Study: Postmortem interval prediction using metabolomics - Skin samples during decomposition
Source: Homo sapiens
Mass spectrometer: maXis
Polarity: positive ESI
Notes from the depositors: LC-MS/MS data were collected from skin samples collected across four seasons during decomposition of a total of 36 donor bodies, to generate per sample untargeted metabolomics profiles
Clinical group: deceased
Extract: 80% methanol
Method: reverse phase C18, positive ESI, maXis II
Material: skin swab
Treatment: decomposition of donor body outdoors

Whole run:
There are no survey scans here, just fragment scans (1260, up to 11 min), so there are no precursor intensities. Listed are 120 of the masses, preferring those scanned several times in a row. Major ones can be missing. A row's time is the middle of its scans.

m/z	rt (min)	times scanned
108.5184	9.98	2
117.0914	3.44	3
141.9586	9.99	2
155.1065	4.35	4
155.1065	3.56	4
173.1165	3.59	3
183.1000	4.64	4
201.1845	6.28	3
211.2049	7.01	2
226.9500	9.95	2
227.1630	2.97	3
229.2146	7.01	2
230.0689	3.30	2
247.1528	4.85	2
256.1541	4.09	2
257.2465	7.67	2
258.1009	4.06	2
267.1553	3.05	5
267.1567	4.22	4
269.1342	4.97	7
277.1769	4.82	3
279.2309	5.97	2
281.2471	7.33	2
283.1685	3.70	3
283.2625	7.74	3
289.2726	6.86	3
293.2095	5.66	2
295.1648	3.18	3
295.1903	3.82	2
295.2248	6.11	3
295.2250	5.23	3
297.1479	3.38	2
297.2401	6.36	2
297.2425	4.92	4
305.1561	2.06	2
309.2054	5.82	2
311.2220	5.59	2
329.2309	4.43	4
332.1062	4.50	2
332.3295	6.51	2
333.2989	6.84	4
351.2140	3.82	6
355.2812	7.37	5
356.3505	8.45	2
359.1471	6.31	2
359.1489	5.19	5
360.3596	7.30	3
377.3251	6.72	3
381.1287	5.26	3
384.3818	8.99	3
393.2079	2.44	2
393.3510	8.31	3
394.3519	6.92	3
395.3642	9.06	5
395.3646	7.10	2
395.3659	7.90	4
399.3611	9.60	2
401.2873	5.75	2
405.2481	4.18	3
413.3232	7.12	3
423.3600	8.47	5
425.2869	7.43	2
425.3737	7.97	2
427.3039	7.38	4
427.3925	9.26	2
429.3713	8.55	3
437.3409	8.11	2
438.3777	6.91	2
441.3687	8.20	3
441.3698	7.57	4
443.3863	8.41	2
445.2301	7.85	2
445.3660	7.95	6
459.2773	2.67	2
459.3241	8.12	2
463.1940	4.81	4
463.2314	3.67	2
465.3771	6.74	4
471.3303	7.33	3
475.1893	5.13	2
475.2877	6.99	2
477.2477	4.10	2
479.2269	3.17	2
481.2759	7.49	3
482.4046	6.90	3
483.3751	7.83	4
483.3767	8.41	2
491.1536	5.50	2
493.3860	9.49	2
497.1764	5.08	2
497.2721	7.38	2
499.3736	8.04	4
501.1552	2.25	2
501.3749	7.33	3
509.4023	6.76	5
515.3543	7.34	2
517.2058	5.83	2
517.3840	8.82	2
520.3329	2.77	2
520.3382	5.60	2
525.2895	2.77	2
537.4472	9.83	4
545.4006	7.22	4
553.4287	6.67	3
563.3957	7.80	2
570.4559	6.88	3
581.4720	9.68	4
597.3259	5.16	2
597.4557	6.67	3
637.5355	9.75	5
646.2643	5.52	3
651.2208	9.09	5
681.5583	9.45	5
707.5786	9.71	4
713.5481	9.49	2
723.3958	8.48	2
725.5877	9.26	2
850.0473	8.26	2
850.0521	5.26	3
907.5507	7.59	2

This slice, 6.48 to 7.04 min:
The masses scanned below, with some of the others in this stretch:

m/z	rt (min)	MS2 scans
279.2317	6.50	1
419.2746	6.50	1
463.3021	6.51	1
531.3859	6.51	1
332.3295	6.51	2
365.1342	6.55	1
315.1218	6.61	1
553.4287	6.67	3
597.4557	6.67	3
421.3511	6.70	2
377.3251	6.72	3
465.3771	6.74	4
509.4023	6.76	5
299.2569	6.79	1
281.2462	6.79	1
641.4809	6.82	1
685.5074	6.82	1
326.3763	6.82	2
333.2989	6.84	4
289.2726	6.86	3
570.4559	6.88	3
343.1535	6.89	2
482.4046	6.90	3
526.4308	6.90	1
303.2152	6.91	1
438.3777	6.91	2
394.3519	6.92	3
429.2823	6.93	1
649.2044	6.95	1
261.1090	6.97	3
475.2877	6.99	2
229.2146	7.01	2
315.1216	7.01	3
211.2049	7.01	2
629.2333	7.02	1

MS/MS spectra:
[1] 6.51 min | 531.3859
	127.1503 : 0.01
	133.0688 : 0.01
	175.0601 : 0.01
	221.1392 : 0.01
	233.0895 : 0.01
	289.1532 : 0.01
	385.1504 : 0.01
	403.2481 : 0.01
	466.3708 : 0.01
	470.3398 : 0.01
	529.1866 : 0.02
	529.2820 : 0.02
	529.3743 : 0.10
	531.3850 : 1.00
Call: Best ion formula, uncertain: C27H56NaO8+. This ion alone may not settle the call.

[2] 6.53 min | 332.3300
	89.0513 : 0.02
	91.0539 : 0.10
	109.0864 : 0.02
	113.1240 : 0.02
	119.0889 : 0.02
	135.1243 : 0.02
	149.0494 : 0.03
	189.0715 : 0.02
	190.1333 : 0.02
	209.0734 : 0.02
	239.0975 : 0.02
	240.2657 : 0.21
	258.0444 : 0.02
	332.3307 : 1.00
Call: Best ion formula, uncertain: C23H42N+.

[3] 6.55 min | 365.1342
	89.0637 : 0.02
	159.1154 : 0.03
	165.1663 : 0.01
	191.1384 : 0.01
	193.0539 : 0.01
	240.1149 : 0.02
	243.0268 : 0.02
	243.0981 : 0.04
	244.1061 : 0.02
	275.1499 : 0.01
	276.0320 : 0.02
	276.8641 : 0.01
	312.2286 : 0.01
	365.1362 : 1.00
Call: Best ion formula, uncertain: C20H22NaO5+. This ion alone may not settle the call.

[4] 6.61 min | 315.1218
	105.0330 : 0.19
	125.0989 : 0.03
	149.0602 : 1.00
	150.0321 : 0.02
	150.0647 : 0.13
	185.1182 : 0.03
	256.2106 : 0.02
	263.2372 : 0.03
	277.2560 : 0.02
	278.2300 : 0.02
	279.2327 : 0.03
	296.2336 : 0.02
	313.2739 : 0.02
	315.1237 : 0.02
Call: Likely Diethylene glycol dibenzoate, O=C(OCCOCCOC(=O)c1ccccc1)c1ccccc1 (C18H18O5, [M+H]+). This scan alone may not settle the call.
Ranked candidates for C18H18O5 [M+H]+:
  Diethylene glycol dibenzoate, O=C(OCCOCCOC(=O)c1ccccc1)c1ccccc1 0.87
  none of these 0.13
Annotated peaks:
  m/z 105.0330 C7H5O+ benzoyl
  m/z 149.0602 C9H9O2+ (*CCOC(=O)c1ccccc1)
  m/z 315.1237 precursor

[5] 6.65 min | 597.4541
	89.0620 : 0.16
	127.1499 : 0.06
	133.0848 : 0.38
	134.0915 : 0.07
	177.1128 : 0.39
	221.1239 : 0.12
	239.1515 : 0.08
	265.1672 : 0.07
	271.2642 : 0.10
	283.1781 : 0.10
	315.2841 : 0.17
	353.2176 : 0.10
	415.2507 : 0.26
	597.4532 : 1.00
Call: Best ion formula, uncertain: C31H65O10+. Class: Organooxygen compounds.
Ranked candidates for C31H64O10 [M+H]+:
  CCCCCCCCCCCCCOCCOCCOCCOCCOCCOCCOCCOCCOCCO 0.16
  CCCCCCCC(CCCCC)OCCOCCOCCOCCOCCOCCOCCOCCOCCO 0.11
  none of these 0.73
Annotated peaks:
  m/z 127.1499 C9H19+
  m/z 133.0848 C6H13O3+
  m/z 177.1128 C8H17O4+
  m/z 239.1515 C10H23O6+
  m/z 265.1672 C12H25O6+
  m/z 271.2642 C17H35O2+
  m/z 283.1781 C12H27O7+
  m/z 353.2176 C16H33O8+
  m/z 415.2507 C18H39O10+
  m/z 597.4532 precursor

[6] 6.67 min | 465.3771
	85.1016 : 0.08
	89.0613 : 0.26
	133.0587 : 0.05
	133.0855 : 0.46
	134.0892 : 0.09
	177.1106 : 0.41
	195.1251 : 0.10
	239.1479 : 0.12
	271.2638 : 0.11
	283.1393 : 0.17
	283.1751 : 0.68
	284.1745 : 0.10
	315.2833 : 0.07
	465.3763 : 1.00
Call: C25H53O7+; most likely C25H52O7 as [M+H]+. No structure assigned.
Ranked candidates for C25H52O7 [M+H]+:
  CCCCCCCCCCCCCOCCOCCOCCOCCOCCOCCO 0.34
  CC(C)CCCCCCCCCCOCCOCCOCCOCCOCCOCCO 0.13
  none of these 0.53
Annotated peaks:
  m/z 85.1016 C6H13+
  m/z 239.1479 C10H23O6+
  m/z 271.2638 C17H35O2+
  m/z 283.1751 C12H27O7+
  m/z 465.3763 precursor

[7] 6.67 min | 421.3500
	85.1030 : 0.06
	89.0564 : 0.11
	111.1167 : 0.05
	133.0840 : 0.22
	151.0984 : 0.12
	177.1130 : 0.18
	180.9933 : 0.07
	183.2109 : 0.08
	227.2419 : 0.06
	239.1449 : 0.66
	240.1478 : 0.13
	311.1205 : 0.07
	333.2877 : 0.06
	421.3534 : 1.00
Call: The ion is C23H49O6+. This scan alone may not settle the call.

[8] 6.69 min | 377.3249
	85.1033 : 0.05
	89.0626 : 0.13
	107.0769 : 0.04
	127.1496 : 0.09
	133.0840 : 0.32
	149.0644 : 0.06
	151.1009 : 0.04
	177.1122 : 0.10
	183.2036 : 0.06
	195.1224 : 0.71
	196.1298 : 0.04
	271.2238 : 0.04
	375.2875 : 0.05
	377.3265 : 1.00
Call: C21H45O5+; most likely C21H44O5 as [M+H]+. No structure assigned. This scan alone may not settle the call.
Ranked candidates for C21H44O5 [M+H]+:
  2-[2-[2-(2-tridecoxyethoxy)ethoxy]ethoxy]ethanol, CCCCCCCCCCCCCOCCOCCOCCOCCO 0.31
  1-[2-[2-[2-(2-hexoxyethoxy)ethoxy]ethoxy]ethoxy]heptane, CCCCCCCOCCOCCOCCOCCOCCCCCC 0.06
  1-[2-[2-[2-(2-pentoxyethoxy)ethoxy]ethoxy]ethoxy]octane, CCCCCCCCOCCOCCOCCOCCOCCCCC 0.05
  2-[2-[2-(2-tridecan-6-yloxyethoxy)ethoxy]ethoxy]ethanol, CCCCCCCC(CCCCC)OCCOCCOCCOCCO 0.04
  2-[2-[2-(2-tridecan-7-yloxyethoxy)ethoxy]ethoxy]ethanol, CCCCCCC(CCCCCC)OCCOCCOCCOCCO 0.04
  none of these 0.50
Annotated peaks:
  m/z 127.1496 C9H19+
  m/z 195.1224 C8H19O5+
  m/z 377.3265 precursor

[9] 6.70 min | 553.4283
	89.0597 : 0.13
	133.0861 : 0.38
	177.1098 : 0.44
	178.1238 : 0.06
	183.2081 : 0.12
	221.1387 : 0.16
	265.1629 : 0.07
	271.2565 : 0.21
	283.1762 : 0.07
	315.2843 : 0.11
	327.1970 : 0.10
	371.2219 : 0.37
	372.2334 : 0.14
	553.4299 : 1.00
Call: Best ion formula, uncertain: C29H61O9+. This scan alone may not settle the call.

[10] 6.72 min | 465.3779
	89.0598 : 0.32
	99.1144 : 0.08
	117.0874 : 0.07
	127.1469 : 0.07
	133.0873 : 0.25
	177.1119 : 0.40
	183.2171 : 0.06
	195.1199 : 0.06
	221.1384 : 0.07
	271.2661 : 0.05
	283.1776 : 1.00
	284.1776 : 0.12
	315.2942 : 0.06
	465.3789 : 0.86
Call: C25H53O7+; most likely C25H52O7 as [M+H]+. No structure assigned.
Ranked candidates for C25H52O7 [M+H]+:
  CCCCCCCCCCCCCOCCOCCOCCOCCOCCOCCO 0.34
  CC(C)CCCCCCCCCCOCCOCCOCCOCCOCCOCCO 0.13
  none of these 0.53
Annotated peaks:
  m/z 127.1469 C9H19+
  m/z 271.2661 C17H35O2+
  m/z 283.1776 C12H27O7+
  m/z 465.3789 precursor

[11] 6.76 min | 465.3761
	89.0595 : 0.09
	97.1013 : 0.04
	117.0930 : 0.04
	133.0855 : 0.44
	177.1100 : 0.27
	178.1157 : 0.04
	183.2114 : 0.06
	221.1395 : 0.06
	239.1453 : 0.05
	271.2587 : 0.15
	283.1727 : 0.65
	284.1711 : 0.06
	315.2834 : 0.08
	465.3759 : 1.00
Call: Best ion formula, uncertain: C25H53O7+. This scan alone may not settle the call.
Ranked candidates for C25H52O7 [M+H]+:
  CCCCCCCCCCCCCOCCOCCOCCOCCOCCOCCO 0.21
  CCCCCCCC(CCCCC)OCCOCCOCCOCCOCCOCCO 0.08
  CCCCCCCCC(CCCC)OCCOCCOCCOCCOCCOCCO 0.07
  CC(C)CCCCCCCCCCOCCOCCOCCOCCOCCOCCO 0.04
  none of these 0.60
Annotated peaks:
  m/z 97.1013 C7H13+
  m/z 183.2114 C13H27+
  m/z 283.1727 C12H27O7+
  m/z 465.3759 precursor

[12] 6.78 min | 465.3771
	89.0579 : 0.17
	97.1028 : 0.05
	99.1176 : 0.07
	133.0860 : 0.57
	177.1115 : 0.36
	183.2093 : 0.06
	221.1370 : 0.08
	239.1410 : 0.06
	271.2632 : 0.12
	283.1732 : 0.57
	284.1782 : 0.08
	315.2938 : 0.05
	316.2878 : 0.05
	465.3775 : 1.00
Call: C25H53O7+; most likely C25H52O7 as [M+H]+. No structure assigned.
Ranked candidates for C25H52O7 [M+H]+:
  CCCCCCCCCCCCCOCCOCCOCCOCCOCCOCCO 0.34
  CC(C)CCCCCCCCCCOCCOCCOCCOCCOCCOCCO 0.13
  none of these 0.53
Annotated peaks:
  m/z 97.1028 C7H13+
  m/z 99.1176 C7H15+
  m/z 183.2093 C13H27+
  m/z 271.2632 C17H35O2+
  m/z 283.1732 C12H27O7+
  m/z 465.3775 precursor

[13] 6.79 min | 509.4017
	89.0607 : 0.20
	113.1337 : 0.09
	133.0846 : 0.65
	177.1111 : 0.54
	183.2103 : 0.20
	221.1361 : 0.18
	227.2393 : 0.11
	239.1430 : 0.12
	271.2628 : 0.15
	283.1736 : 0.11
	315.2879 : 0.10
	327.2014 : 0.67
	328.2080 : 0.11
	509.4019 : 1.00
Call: C27H57O8+; most likely C27H56O8 as [M+H]+. No structure assigned.
Ranked candidates for C27H56O8 [M+H]+:
  CCCCCCCCCCCCCOCCOCCOCCOCCOCCOCCOCCO 0.27
  CC(C)CCCCCCCCCCOCCOCCOCCOCCOCCOCCOCCO 0.11
  none of these 0.62
Annotated peaks:
  m/z 113.1337 C8H17+
  m/z 183.2103 C13H27+
  m/z 227.2393 C15H31O+
  m/z 271.2628 C17H35O2+
  m/z 283.1736 C12H27O7+
  m/z 315.2879 C19H39O3+
  m/z 327.2014 C14H31O8+
  m/z 509.4019 precursor

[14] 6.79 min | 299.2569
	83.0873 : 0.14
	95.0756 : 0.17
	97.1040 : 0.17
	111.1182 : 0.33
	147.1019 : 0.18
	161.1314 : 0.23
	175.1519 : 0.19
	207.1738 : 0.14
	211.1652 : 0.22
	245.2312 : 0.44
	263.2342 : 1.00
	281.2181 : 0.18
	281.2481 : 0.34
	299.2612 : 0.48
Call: Best ion formula, uncertain: C18H35O3+.

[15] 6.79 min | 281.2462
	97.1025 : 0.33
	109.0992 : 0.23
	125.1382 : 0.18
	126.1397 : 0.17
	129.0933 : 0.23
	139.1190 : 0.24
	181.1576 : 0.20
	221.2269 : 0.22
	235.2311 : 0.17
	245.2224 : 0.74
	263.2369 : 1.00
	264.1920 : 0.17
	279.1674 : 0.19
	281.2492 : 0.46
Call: The ion is C18H33O2+. Some main peaks are unassigned, so the spectrum may be mixed.

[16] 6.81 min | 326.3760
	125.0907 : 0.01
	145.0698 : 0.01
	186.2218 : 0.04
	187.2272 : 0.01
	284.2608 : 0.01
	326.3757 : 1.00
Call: [M]+ of C22H48N; a weak lead is Didecyl-dimethylammonium, CCCCCCCCCC[N+](C)(C)CCCCCCCCCC or something close to it. Class: Organonitrogen compounds.
Ranked candidates for C22H48N [M]+:
  Didecyl-dimethylammonium, CCCCCCCCCC[N+](C)(C)CCCCCCCCCC 0.49
  none of these 0.51
Annotated peaks:
  m/z 186.2218 C12H28N+
  m/z 326.3757 precursor

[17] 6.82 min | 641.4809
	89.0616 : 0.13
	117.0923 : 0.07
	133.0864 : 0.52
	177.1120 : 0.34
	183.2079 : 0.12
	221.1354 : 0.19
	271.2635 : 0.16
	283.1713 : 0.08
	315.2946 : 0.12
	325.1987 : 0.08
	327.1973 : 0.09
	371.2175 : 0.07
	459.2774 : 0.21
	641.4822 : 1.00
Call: C33H69O11+; most likely C33H68O11 as [M+H]+. No structure assigned.
Ranked candidates for C33H68O11 [M+H]+:
  C13-Alcohol-10-ethoxylate, CCCCCCCCCCCCCOCCOCCOCCOCCOCCOCCOCCOCCOCCOCCO 0.17
  CC(C)CCCCCCCCCCOCCOCCOCCOCCOCCOCCOCCOCCOCCOCCO 0.05
  none of these 0.78
Annotated peaks:
  m/z 117.0923 C6H13O2+
  m/z 133.0864 C6H13O3+
  m/z 177.1120 C8H17O4+
  m/z 271.2635 C17H35O2+
  m/z 283.1713 C19H23O2+
  m/z 327.1973 C21H27O3+
  m/z 459.2774 C20H43O11+
  m/z 641.4822 precursor

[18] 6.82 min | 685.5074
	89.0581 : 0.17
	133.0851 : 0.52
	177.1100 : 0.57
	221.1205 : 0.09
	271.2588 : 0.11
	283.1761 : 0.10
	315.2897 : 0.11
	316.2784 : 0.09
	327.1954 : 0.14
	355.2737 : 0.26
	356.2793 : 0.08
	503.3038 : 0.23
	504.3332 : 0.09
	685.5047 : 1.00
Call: Best ion formula, uncertain: C35H73O12+. This scan alone may not settle the call.

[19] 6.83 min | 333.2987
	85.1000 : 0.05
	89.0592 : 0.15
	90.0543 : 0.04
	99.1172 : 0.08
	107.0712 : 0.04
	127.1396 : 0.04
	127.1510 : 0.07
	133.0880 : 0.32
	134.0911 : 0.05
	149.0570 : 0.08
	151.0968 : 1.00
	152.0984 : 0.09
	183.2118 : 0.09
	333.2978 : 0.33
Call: C19H41O4+; most likely C19H40O4 as [M+H]+. No structure assigned. This scan alone may not settle the call.
Ranked candidates for C19H40O4 [M+H]+:
  2-[2-(2-tridecoxyethoxy)ethoxy]ethanol, CCCCCCCCCCCCCOCCOCCOCCO 0.28
  none of these 0.72
Annotated peaks:
  m/z 85.1000 C6H13+
  m/z 99.1172 C7H15+
  m/z 151.0968 C6H15O4+
  m/z 183.2118 C13H27+
  m/z 333.2978 precursor

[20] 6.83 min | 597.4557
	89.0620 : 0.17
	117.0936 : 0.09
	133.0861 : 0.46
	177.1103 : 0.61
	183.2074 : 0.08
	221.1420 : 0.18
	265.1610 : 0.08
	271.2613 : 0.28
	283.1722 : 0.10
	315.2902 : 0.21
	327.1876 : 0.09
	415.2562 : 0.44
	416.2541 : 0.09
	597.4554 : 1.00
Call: C31H65O10+; most likely C31H64O10 as [M+H]+. No structure assigned. Class: Organooxygen compounds.
Ranked candidates for C31H64O10 [M+H]+:
  CCCCCCCCCCCCCOCCOCCOCCOCCOCCOCCOCCOCCOCCO 0.16
  CC(C)CCCCCCCCCCOCCOCCOCCOCCOCCOCCOCCOCCOCCO 0.05
  none of these 0.79
Annotated peaks:
  m/z 133.0861 C6H13O3+
  m/z 177.1103 C8H17O4+
  m/z 265.1610 C19H21O+
  m/z 271.2613 C17H35O2+
  m/z 315.2902 C19H39O3+
  m/z 415.2562 C18H39O10+
  m/z 597.4554 precursor

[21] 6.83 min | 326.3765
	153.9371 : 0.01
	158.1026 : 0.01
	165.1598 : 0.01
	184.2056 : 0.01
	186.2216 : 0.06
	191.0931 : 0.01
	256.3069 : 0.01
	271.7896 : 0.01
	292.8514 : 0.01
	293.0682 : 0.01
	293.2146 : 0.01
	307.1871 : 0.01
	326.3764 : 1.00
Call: [M]+ of C22H48N: Didecyl-dimethylammonium, CCCCCCCCCC[N+](C)(C)CCCCCCCCCC, or an isomer much like it. Class: Organonitrogen compounds.
Ranked candidates for C22H48N [M]+:
  Didecyl-dimethylammonium, CCCCCCCCCC[N+](C)(C)CCCCCCCCCC 0.44
  decyl-dimethyl-(8-methylnonyl)azanium, CCCCCCCCCC[N+](C)(C)CCCCCCCC(C)C 0.04
  none of these 0.52
Annotated peaks:
  m/z 184.2056 C12H26N+
  m/z 186.2216 C12H28N+
  m/z 326.3764 precursor

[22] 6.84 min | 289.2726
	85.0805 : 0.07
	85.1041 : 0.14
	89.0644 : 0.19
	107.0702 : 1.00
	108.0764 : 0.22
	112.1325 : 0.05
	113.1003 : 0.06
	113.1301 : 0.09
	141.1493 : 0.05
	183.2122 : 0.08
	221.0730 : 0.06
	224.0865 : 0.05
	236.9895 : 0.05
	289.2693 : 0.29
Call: C17H37O3+; most likely C17H36O3 as [M+H]+. No structure assigned. This scan alone may not settle the call.
Ranked candidates for C17H36O3 [M+H]+:
  2-(2-tridecoxyethoxy)ethanol, CCCCCCCCCCCCCOCCOCCO 0.10
  none of these 0.90
Annotated peaks:
  m/z 107.0702 C4H11O3+
  m/z 183.2122 C13H27+

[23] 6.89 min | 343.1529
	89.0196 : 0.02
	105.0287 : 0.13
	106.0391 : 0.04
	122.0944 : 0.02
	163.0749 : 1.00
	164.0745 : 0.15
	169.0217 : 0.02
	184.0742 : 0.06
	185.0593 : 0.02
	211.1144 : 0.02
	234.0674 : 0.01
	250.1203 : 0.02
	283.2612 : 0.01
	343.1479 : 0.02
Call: [M+H]+ of C20H22O5; a weak lead is Di(propylene glycol) dibenzoate, CC(COCC(C)OC(=O)c1ccccc1)OC(=O)c1ccccc1 or something close to it. This scan alone may not settle the call.
Ranked candidates for C20H22O5 [M+H]+:
  Di(propylene glycol) dibenzoate, CC(COCC(C)OC(=O)c1ccccc1)OC(=O)c1ccccc1 0.35
  2-(2-benzoyloxypropoxy)propyl benzoate, CC(COC(=O)c1ccccc1)OCC(C)OC(=O)c1ccccc1 0.08
  3-(3-benzoyloxypropoxy)propyl benzoate, O=C(OCCCOCCCOC(=O)c1ccccc1)c1ccccc1 0.05
  none of these 0.52
Annotated peaks:
  m/z 163.0749 C10H11O2+

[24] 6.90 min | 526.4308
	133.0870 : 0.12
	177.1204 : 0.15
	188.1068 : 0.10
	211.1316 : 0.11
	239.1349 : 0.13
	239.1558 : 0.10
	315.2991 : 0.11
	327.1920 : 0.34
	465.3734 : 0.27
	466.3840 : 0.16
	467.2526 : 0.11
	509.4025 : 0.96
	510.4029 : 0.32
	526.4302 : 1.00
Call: Best ion formula, uncertain: C27H60NO8+. This scan alone may not settle the call.
Annotated peaks:
  m/z 188.1068 C12H14NO+
  m/z 211.1316 C12H19O3+
  m/z 509.4025 C27H57O8+ (loss of NH3)
  m/z 526.4302 precursor

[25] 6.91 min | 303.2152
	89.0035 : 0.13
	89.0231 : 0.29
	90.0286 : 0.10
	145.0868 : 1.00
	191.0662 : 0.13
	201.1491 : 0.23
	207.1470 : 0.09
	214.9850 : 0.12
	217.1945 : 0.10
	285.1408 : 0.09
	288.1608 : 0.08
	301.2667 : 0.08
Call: Best ion formula, uncertain: C16H31O5+. This scan alone may not settle the call.
Ranked candidates for C16H30O5 [M+H]+:
  dibutyl 2-butoxybutanedioate, CCCCOC(=O)CC(OCCCC)C(=O)OCCCC 0.13
  none of these 0.87
Annotated peaks:
  m/z 89.0231 C3H5O3+
  m/z 145.0868 C7H13O3+
  m/z 201.1491 C11H21O3+

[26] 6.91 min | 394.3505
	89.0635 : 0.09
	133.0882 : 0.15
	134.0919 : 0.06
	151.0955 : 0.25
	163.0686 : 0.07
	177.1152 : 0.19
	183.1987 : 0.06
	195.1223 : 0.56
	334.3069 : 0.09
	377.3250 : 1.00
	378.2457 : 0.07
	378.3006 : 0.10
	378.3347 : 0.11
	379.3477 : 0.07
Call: C21H48NO5+; most likely C21H44O5 as [M+NH4]+. No structure assigned. Class: Organooxygen compounds. This scan alone may not settle the call.
Ranked candidates for C21H44O5 [M+NH4]+:
  2-[2-[2-(2-tridecoxyethoxy)ethoxy]ethoxy]ethanol, CCCCCCCCCCCCCOCCOCCOCCOCCO 0.21
  2-[2-[2-[2-(11-methyldodecoxy)ethoxy]ethoxy]ethoxy]ethanol, CC(C)CCCCCCCCCCOCCOCCOCCOCCO 0.09
  CCCCCCCCCC(C)CCOCCOCCOCCOCCO (in silico) 0.03
  none of these 0.67
Annotated peaks:
  m/z 151.0955 C6H15O4+
  m/z 195.1223 C8H19O5+
  m/z 377.3250 C21H45O5+ (loss of NH3)

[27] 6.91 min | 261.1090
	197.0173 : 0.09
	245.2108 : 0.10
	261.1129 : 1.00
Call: The ion is C13H18NaO4+. This ion alone may not settle the call.

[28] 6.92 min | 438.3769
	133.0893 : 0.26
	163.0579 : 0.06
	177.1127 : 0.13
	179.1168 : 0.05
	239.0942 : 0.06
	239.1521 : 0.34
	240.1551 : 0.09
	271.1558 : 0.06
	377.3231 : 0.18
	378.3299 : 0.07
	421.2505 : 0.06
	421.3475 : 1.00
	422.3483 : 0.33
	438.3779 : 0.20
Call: Best ion formula, uncertain: C23H52NO6+. This scan alone may not settle the call.

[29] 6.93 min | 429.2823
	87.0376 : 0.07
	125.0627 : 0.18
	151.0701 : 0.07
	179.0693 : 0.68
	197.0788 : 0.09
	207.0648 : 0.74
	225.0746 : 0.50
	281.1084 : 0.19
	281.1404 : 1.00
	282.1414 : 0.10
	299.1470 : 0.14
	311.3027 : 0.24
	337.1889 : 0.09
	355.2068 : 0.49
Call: Best ion formula, uncertain: C23H41O7+. This scan alone may not settle the call.

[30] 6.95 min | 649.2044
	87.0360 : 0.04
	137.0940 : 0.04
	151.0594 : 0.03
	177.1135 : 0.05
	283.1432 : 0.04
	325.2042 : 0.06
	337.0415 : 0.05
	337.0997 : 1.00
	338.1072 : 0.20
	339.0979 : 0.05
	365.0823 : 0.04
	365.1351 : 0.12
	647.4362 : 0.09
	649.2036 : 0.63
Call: Candidate ion formulas, none certain: C29H38NaO15+, score 0.08.

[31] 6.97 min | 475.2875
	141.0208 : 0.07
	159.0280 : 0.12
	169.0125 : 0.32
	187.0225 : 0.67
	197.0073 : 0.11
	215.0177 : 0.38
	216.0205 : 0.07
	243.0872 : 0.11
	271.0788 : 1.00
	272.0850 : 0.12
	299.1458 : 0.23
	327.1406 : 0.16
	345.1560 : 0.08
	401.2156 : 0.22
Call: C24H43O9+; most likely C24H42O9 as [M+H]+. No structure assigned. Class: Carboxylic acids and derivatives.
Ranked candidates for C24H42O9 [M+H]+:
  CCCCOC(=O)CC(C(=O)OCCCC)C(C(=O)OCCCC)C(O)C(=O)OCCCC (in silico) 0.15
  none of these 0.85
Annotated peaks:
  m/z 159.0280 C6H7O5+
  m/z 169.0125 C7H5O5+
  m/z 187.0225 C7H7O6+
  m/z 197.0073 C8H5O6+
  m/z 215.0177 C8H7O7+
  m/z 243.0872 C11H15O6+
  m/z 299.1458 C15H23O6+
  m/z 345.1560 C16H25O8+
  m/z 401.2156 C20H33O8+ (loss of C4H10O)

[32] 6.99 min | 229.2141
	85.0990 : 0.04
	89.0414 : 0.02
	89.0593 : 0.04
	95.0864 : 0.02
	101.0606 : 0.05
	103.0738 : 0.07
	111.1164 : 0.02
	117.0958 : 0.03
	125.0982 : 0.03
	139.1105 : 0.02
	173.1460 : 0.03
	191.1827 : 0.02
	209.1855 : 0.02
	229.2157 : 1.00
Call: C14H29O2+; most likely C14H28O2 as [M+H]+. No structure assigned.

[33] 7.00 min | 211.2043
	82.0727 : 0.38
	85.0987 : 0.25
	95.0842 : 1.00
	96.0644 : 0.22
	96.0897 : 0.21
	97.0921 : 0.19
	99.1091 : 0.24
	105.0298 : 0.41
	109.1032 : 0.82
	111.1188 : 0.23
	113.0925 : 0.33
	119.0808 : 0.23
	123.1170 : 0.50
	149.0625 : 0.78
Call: The ion is C14H27O+. This scan alone may not settle the call. Some main peaks are unassigned, so the spectrum may be mixed.

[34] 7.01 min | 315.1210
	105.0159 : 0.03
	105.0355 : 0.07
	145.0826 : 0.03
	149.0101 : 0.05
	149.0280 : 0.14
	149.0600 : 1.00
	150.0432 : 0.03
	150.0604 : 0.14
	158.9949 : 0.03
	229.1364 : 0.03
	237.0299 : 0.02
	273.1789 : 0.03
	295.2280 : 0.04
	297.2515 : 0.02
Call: C18H19O5+; most likely C18H18O5 as [M+H]+. No structure assigned. This scan alone may not settle the call.
Ranked candidates for C18H18O5 [M+H]+:
  Diethylene glycol dibenzoate, O=C(OCCOCCOC(=O)c1ccccc1)c1ccccc1 0.27
  none of these 0.73
Annotated peaks:
  m/z 149.0600 C9H9O2+

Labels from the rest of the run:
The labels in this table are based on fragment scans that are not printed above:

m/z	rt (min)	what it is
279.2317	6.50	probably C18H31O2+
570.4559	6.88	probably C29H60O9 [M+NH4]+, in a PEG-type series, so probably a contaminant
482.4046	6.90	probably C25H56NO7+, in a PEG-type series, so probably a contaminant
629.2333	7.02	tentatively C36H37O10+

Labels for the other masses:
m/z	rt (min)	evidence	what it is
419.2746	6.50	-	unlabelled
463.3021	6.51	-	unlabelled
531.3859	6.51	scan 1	tentatively C27H56NaO8+
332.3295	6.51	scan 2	tentatively C23H42N+
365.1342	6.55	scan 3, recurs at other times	tentatively C20H22NaO5+ (perhaps background, or a peak's tail)
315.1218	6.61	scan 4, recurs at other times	likely Diethylene glycol dibenzoate, C18H18O5 [M+H]+, usually a lab contaminant (perhaps background, or a peak's tail)
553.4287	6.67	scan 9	tentatively C29H61O9+, in a PEG-type series, so probably a contaminant
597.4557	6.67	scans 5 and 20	probably C31H64O10 [M+H]+, in a PEG-type series, so probably a contaminant
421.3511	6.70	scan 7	probably C23H49O6+, in a PEG-type series, so probably a contaminant
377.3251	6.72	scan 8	probably C21H44O5 [M+H]+, in a PEG-type series, so probably a contaminant
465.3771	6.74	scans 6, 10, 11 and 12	probably C25H52O7 [M+H]+, in a PEG-type series, so probably a contaminant
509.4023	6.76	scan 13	probably C27H56O8 [M+H]+, in a PEG-type series, so probably a contaminant
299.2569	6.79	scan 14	tentatively C18H35O3+
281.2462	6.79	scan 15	probably C18H33O2+ (the spectrum may be mixed)
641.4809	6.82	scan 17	probably C33H68O11 [M+H]+, in a PEG-type series, so probably a contaminant
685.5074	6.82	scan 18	tentatively C35H73O12+, in a PEG-type series, so probably a contaminant
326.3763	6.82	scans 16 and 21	Didecyl-dimethylammonium or an isomer, C22H48N [M]+, usually a lab contaminant
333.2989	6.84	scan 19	probably C19H40O4 [M+H]+, in a PEG-type series, so probably a contaminant
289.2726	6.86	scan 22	probably C17H36O3 [M+H]+, in a PEG-type series, so probably a contaminant
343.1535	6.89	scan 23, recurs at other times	tentatively Di(propylene glycol) dibenzoate or an isomer, C20H22O5 [M+H]+, usually a lab contaminant (perhaps background, or a peak's tail)
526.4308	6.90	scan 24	tentatively C27H60NO8+, in a PEG-type series, so probably a contaminant
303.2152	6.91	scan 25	tentatively C16H31O5+
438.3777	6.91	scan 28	tentatively C23H52NO6+, in a PEG-type series, so probably a contaminant
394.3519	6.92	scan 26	probably C21H44O5 [M+NH4]+, in a PEG-type series, so probably a contaminant
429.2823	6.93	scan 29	tentatively C23H41O7+
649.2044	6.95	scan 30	unlabelled
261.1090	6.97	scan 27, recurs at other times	probably C13H18NaO4+ (perhaps background, or a peak's tail)
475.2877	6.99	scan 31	probably C24H42O9 [M+H]+
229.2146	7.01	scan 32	probably C14H28O2 [M+H]+
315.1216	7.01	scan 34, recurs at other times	probably C18H18O5 [M+H]+ (perhaps background, or a peak's tail)
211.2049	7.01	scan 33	probably C14H27O+ (the spectrum may be mixed)